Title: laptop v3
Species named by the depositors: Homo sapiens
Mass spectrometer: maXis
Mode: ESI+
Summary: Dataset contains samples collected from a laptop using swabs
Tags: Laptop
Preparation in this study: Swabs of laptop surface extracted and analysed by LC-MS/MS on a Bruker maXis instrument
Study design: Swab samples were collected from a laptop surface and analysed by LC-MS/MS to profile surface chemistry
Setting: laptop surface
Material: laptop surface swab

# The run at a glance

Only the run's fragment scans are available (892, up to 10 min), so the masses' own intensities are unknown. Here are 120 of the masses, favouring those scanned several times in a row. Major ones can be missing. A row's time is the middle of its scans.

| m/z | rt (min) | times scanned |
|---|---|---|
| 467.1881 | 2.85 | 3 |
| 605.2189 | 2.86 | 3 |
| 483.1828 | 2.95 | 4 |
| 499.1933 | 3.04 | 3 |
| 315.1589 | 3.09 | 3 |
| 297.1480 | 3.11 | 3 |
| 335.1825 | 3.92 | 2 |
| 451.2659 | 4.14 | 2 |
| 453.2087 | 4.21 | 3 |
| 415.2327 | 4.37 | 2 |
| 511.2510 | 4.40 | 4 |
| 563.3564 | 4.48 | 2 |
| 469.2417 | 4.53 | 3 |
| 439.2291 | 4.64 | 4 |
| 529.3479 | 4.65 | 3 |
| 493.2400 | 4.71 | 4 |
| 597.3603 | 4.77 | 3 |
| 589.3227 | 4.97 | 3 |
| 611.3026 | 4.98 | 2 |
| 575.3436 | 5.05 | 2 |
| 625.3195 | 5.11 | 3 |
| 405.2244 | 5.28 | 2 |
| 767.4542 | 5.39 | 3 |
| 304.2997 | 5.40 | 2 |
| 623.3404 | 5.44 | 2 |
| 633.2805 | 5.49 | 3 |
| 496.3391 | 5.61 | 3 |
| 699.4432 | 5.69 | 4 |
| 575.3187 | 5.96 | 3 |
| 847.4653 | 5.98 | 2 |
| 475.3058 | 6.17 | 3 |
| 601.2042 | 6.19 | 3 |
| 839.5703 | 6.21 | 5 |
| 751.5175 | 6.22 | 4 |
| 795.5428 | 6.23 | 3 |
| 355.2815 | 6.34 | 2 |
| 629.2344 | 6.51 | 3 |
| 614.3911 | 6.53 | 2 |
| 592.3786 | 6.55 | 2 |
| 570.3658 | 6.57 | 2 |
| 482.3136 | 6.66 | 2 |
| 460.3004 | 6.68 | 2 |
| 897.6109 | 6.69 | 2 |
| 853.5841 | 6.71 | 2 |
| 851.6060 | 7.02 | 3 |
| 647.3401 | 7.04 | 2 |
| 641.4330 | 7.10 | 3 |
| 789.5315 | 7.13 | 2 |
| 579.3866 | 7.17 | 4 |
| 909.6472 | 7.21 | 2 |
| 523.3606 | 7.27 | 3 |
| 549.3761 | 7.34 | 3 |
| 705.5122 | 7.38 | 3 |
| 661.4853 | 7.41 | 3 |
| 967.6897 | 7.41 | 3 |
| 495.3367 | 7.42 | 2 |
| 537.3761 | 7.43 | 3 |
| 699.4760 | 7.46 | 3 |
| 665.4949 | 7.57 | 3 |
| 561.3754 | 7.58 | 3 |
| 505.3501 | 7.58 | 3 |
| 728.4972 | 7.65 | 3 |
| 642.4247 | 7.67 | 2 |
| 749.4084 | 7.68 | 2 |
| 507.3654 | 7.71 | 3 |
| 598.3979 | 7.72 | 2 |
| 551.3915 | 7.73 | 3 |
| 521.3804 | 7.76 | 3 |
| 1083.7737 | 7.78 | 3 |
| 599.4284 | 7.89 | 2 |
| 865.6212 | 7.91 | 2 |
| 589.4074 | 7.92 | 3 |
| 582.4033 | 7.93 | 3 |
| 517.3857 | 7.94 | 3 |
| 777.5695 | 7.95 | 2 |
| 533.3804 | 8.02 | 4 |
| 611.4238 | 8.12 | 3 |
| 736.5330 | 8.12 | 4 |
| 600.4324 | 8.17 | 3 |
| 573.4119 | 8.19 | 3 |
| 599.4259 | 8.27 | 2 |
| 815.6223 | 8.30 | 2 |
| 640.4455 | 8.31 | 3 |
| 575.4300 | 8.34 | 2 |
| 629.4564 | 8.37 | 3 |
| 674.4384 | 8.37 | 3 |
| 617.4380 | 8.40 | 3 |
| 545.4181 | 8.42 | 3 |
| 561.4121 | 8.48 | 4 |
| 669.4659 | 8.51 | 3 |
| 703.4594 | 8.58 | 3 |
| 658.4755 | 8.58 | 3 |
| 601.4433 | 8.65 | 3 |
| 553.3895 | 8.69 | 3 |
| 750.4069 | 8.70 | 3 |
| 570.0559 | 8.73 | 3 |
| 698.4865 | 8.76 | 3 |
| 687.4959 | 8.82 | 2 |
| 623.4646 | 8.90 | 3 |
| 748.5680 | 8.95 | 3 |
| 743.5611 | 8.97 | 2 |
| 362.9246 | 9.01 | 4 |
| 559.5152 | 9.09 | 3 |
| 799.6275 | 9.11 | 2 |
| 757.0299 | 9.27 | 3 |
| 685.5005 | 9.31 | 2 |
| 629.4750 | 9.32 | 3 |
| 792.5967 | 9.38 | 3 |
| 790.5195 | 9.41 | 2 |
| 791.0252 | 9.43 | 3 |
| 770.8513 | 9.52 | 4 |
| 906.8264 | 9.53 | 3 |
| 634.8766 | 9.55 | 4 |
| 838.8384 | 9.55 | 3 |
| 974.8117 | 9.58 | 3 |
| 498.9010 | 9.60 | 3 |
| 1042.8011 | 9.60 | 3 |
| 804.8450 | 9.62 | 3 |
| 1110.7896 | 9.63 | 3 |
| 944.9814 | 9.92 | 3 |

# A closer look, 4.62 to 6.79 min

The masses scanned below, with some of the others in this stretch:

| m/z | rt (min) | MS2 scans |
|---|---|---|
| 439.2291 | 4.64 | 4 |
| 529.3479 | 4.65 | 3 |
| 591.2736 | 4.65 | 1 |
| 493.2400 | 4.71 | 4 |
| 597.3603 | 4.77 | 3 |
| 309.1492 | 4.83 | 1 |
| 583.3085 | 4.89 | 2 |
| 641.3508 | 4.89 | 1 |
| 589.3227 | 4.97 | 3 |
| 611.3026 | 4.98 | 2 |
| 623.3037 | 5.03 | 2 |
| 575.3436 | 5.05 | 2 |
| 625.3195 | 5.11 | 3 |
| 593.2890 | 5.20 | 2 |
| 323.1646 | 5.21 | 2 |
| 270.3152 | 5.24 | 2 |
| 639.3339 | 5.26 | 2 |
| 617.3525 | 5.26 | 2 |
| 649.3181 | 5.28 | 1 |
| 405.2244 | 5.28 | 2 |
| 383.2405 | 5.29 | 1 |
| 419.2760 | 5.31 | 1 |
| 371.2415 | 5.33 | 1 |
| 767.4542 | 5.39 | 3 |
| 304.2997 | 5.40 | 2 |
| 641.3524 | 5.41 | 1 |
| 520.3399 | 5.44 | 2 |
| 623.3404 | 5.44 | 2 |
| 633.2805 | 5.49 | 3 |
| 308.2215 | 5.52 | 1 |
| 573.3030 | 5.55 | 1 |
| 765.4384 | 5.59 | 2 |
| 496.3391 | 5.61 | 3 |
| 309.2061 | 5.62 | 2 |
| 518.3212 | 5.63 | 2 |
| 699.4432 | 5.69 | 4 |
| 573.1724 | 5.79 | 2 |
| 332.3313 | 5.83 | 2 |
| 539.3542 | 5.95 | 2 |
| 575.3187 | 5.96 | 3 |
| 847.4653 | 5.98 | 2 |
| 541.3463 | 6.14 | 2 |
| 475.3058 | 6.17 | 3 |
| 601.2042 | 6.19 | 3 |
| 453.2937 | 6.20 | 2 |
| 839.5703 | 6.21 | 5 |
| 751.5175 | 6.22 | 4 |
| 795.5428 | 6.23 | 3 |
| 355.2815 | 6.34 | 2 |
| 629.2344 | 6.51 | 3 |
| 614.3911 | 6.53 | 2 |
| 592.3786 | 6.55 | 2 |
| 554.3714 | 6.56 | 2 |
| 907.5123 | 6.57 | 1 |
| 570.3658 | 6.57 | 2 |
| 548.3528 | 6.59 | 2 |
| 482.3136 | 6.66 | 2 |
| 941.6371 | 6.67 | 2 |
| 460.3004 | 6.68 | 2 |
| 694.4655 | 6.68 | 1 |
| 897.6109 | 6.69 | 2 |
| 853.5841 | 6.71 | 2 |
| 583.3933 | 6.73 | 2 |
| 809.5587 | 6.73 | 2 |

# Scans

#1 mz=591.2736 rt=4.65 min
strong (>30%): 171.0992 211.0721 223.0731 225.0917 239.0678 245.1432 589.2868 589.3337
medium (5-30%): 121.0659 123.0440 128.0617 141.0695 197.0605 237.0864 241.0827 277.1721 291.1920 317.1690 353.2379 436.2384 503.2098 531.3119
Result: Low-mass fragments fit 141.0695 C11H9+.

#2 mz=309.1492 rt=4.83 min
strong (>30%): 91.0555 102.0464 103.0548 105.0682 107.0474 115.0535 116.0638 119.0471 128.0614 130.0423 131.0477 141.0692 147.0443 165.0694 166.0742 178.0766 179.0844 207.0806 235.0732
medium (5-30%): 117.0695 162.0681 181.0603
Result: Tentative composition C20H21O3+. This scan alone may not settle the call.
Fragment ions:
207.0806 C15H11O+
179.0844 C14H11+
178.0766 C14H10+•
165.0694 C13H9+
162.0681 C10H10O2+•
147.0443 C9H7O2+
141.0692 C11H9+
130.0423 C9H6O+•
128.0614 C10H8+•
117.0695 C9H9+
115.0535 C9H7+
103.0548 C8H7+
102.0464 C8H6+•

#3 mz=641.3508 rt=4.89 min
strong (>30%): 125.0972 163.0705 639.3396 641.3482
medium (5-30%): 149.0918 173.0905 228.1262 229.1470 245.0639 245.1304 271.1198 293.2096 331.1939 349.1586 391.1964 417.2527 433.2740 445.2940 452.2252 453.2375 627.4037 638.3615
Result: Low-mass fragments fit 149.0918 C5H13N2O3+.

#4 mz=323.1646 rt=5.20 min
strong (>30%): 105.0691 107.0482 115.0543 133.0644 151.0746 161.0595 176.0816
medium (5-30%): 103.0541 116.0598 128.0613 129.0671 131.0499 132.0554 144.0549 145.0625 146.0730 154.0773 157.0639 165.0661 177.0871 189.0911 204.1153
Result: Tentative composition C21H23O3+. This scan alone may not settle the call.
Fragment ions:
204.1153 C13H16O2+•
189.0911 C12H13O2+
161.0595 C10H9O2+
157.0639 C11H9O+
154.0773 C12H10+•
151.0746 C9H11O2+
146.0730 C10H10O+•
133.0644 C9H9O+
131.0499 C9H7O+
128.0613 C10H8+•
115.0543 C9H7+
107.0482 C7H7O+
105.0691 C8H9+
103.0541 C8H7+

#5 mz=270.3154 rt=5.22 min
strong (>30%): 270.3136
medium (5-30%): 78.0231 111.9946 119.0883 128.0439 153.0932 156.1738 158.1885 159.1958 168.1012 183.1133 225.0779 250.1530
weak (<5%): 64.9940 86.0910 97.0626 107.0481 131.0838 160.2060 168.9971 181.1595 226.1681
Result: Tentative composition C18H40N+.

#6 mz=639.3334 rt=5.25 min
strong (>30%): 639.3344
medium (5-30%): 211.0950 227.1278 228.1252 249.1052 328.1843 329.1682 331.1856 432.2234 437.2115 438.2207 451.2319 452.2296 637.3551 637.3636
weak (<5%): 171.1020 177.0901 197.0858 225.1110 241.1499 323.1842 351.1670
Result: Tentative composition C31H52NaO12+. This ion alone may not settle the call.

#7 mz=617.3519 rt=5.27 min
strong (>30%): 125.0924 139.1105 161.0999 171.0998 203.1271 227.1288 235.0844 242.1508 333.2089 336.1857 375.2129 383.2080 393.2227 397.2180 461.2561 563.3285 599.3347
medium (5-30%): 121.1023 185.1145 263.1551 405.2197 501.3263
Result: Tentative composition C31H53O12+. This scan alone may not settle the call.

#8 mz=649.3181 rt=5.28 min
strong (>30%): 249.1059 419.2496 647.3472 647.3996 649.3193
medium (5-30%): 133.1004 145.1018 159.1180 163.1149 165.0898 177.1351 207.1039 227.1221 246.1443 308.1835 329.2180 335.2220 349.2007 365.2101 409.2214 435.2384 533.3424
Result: Low-mass fragments fit 145.1018 C11H13+, 133.1004 C10H13+.

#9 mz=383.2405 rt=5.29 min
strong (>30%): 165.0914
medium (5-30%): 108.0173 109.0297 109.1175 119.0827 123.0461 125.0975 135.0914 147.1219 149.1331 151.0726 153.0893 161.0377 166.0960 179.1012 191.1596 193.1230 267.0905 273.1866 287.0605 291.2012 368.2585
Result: Low-mass fragments fit 149.1331 C11H17+, 135.0914 C8H11N2+.

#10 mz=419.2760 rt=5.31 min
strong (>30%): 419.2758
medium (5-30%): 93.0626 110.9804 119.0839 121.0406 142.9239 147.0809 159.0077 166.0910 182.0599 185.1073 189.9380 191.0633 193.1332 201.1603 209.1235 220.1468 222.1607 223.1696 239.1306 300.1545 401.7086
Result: Tentative composition C25H39O5+. This scan alone may not settle the call.

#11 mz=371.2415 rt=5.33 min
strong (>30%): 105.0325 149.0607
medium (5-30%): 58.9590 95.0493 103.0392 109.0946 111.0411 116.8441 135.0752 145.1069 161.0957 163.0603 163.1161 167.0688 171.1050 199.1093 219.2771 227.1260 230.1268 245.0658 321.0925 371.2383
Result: Low-mass fragments fit 103.0392 C4H7O3+.

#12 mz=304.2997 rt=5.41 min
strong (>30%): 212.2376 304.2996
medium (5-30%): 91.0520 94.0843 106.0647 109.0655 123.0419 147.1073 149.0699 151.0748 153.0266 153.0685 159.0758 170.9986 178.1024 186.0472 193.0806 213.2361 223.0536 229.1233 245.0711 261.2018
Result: The ion is C21H38N+. Some main peaks are unassigned, so the spectrum may be mixed.

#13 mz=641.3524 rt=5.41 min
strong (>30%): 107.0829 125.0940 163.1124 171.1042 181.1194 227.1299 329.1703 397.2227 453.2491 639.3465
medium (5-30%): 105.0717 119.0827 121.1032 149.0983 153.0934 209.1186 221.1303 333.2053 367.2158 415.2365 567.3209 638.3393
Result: Low-mass fragments fit 163.1124 C11H15O+.

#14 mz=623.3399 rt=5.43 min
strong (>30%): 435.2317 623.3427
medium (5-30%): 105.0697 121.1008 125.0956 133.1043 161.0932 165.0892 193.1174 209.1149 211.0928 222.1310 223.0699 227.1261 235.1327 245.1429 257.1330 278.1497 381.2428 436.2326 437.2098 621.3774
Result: Tentative composition C31H52NaO11+. The call may need more than this one scan.
Fragment ions:
623.3427 C31H52NaO11+ precursor
257.1330 C20H17+
235.1327 C14H19O3+
227.1261 C10H20NaO4+
211.0928 C9H16NaO4+
209.1149 C10H18NaO3+
165.0892 C8H14NaO2+
161.0932 C9H14NaO+
125.0956 C8H13O+
121.1008 C9H13+
105.0697 C8H9+

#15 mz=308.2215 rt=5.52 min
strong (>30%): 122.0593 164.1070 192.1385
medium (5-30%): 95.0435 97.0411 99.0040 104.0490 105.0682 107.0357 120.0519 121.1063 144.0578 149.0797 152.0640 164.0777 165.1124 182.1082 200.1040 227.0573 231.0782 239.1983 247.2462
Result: Likely formula C18H29NO3 ([M+H]+, ion C18H30NO3+).
Fragment ions:
192.1385 C12H18NO+
164.1070 C10H14NO+
144.0578 C10H8O+•
122.0593 C7H8NO+
107.0357 C6H5NO+•
104.0490 C7H6N+
Possible structures for C18H29NO3 [M+H]+ (probability):
Betaxolol, CC(C)NCC(O)COc1ccc(CCOCC2CC2)cc1 (0.10)
CCCOc1ccccc1N(CCC(C)C)CC(C)C(=O)O (0.03)
other (0.87)

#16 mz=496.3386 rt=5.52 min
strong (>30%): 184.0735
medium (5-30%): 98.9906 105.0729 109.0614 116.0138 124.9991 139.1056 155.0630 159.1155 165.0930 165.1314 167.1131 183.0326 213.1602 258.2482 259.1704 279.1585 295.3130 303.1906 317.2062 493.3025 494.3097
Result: Tentative composition C24H51NO7P+.
Fragment ions:
259.1704 C17H23O2+
184.0735 C5H15NO4P+
124.9991 C2H6O4P+

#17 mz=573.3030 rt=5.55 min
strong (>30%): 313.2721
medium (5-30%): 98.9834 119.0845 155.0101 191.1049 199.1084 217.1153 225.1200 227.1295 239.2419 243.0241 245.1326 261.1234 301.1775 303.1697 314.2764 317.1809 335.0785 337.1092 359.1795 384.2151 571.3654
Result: A weak lead: LPI 16:0, C25H49O12P, [M+H]+.
Fragment ions:
313.2721 C19H37O3+
301.1775 C12H30O6P+
261.1234 C12H22O4P+
245.1326 C19H17+
199.1084 C7H20O4P+
155.0101 C3H8O5P+
119.0845 C9H11+
98.9834 H4O4P+

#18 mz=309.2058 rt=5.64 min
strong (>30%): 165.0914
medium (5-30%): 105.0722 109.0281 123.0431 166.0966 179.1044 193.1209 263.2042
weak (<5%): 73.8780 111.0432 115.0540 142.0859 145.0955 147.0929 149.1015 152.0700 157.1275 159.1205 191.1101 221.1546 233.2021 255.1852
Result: Likely formula C18H28O4 ([M+H]+, ion C18H29O4+).
Fragment ions:
165.0914 C10H13O2+
123.0431 C7H7O2+
109.0281 C6H5O2+

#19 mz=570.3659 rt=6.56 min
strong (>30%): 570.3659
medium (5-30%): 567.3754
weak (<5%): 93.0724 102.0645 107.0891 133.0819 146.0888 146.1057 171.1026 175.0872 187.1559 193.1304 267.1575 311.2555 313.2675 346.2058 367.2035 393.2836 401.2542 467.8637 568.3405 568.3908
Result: Not annotated.

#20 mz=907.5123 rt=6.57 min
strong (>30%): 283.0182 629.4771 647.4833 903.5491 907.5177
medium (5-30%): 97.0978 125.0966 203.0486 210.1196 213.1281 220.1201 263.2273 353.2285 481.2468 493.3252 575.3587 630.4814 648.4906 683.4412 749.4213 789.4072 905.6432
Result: Low-mass fragments fit 125.0966 C8H13O+.

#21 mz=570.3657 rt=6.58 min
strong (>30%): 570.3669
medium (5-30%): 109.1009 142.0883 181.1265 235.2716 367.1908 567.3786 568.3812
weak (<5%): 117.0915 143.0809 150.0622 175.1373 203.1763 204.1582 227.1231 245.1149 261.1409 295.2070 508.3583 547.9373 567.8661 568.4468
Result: Low-mass fragments fit 143.0809 C6H11N2O2+, 117.0915 C6H13O2+, 109.1009 C8H13+.

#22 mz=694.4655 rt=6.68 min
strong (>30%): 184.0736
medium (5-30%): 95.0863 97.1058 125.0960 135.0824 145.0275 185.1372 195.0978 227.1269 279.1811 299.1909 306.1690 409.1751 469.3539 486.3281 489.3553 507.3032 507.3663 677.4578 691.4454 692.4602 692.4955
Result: A weak lead: PS 29:0, C35H68NO10P, [M+H]+.
Fragment ions:
469.3539 C27H49O6+
306.1690 C17H24NO4+
279.1811 C13H27O6+
227.1269 C12H19O4+
184.0736 C5H15NO4P+
145.0275 C9H5O2+
125.0960 C8H13O+
95.0863 C7H11+

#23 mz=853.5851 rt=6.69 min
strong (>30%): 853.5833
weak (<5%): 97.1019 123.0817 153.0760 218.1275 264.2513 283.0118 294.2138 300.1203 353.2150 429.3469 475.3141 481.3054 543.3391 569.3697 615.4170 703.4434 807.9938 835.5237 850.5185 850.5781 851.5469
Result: Low-mass fragments fit 97.1019 C7H13+.

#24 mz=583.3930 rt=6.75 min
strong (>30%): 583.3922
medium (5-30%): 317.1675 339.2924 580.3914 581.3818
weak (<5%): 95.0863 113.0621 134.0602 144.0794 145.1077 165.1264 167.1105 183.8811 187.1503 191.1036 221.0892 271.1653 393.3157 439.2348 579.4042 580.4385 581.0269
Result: Low-mass fragments fit 145.1077 C5H13N4O+, 95.0863 C7H11+.

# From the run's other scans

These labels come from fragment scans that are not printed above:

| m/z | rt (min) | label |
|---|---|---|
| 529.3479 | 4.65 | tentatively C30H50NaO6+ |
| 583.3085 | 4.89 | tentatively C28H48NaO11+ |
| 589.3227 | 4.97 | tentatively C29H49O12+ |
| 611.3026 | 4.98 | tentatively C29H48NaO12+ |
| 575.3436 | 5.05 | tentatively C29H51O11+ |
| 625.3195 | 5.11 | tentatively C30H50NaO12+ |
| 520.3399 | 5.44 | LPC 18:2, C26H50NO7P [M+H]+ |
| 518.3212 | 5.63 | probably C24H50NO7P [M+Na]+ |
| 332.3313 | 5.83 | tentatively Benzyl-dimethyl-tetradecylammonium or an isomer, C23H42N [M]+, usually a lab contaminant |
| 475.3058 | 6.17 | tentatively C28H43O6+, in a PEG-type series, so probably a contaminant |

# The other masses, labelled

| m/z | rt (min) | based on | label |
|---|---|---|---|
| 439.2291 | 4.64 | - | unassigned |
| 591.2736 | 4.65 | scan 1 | unassigned |
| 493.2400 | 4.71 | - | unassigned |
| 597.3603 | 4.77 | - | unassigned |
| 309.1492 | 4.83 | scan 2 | tentatively C20H21O3+ |
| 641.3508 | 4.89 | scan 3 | unassigned |
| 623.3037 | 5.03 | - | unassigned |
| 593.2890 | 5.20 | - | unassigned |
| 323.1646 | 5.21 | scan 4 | tentatively C21H23O3+ |
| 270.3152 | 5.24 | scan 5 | tentatively C18H40N+ |
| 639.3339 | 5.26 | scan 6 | tentatively C31H52NaO12+ |
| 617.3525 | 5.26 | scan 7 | tentatively C31H53O12+ |
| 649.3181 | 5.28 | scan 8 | unassigned |
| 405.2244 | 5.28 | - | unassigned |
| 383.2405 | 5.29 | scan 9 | unassigned |
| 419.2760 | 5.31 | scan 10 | tentatively C25H39O5+ |
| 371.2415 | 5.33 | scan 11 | unassigned |
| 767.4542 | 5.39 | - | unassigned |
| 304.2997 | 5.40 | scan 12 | probably C21H38N+ (the spectrum may be mixed) |
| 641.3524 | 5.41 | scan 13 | unassigned |
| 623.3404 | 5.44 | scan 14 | tentatively C31H52NaO11+ |
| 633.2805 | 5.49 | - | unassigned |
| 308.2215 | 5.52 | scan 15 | probably C18H29NO3 [M+H]+ |
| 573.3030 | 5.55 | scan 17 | tentatively LPI 16:0, C25H49O12P [M+H]+ |
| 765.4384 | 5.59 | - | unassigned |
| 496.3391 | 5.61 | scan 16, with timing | probably [M+H]+ of the molecule that gives 518.3212 (C24H50NO7P) |
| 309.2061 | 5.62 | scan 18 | probably C18H28O4 [M+H]+ |
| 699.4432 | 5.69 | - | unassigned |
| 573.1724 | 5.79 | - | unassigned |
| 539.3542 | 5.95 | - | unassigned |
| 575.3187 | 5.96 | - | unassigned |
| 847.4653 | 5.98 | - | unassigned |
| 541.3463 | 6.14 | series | probably an ethoxylated polymer, in a series 44.026 Da apart in neutral mass |
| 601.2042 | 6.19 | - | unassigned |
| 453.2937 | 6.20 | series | probably an ethoxylated polymer, in a series 44.026 Da apart in neutral mass |
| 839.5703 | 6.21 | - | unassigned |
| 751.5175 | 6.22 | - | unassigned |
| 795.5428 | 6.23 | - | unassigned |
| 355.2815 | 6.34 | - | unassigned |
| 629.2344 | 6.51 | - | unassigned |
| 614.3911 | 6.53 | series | probably an ethoxylated polymer, in a series 44.026 Da apart in neutral mass |
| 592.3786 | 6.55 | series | probably an ethoxylated polymer, in a series 44.026 Da apart in neutral mass |
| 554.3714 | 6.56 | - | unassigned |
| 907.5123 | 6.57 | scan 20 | unassigned |
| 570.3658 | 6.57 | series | probably an ethoxylated polymer, in a series 44.026 Da apart in neutral mass |
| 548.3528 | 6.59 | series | probably an ethoxylated polymer, in a series 44.026 Da apart in neutral mass |
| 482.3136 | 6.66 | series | probably an ethoxylated polymer, in a series 44.026 Da apart in neutral mass |
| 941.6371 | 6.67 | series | probably an ethoxylated polymer, in a series 44.026 Da apart in neutral mass |
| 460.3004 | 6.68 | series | probably an ethoxylated polymer, in a series 44.026 Da apart in neutral mass |
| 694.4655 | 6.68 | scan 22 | tentatively PS 29:0, C35H68NO10P [M+H]+ |
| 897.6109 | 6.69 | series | probably an ethoxylated polymer, in a series 44.026 Da apart in neutral mass |
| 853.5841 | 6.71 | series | probably an ethoxylated polymer, in a series 44.026 Da apart in neutral mass |
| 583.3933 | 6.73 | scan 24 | unassigned |
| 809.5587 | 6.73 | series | probably an ethoxylated polymer, in a series 44.026 Da apart in neutral mass |

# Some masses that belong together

- At 5.63 min, 2 masses probably come from one molecule, C24H50NO7P: 518.3212 [M+Na]+ and 496.3391 [M+H]+.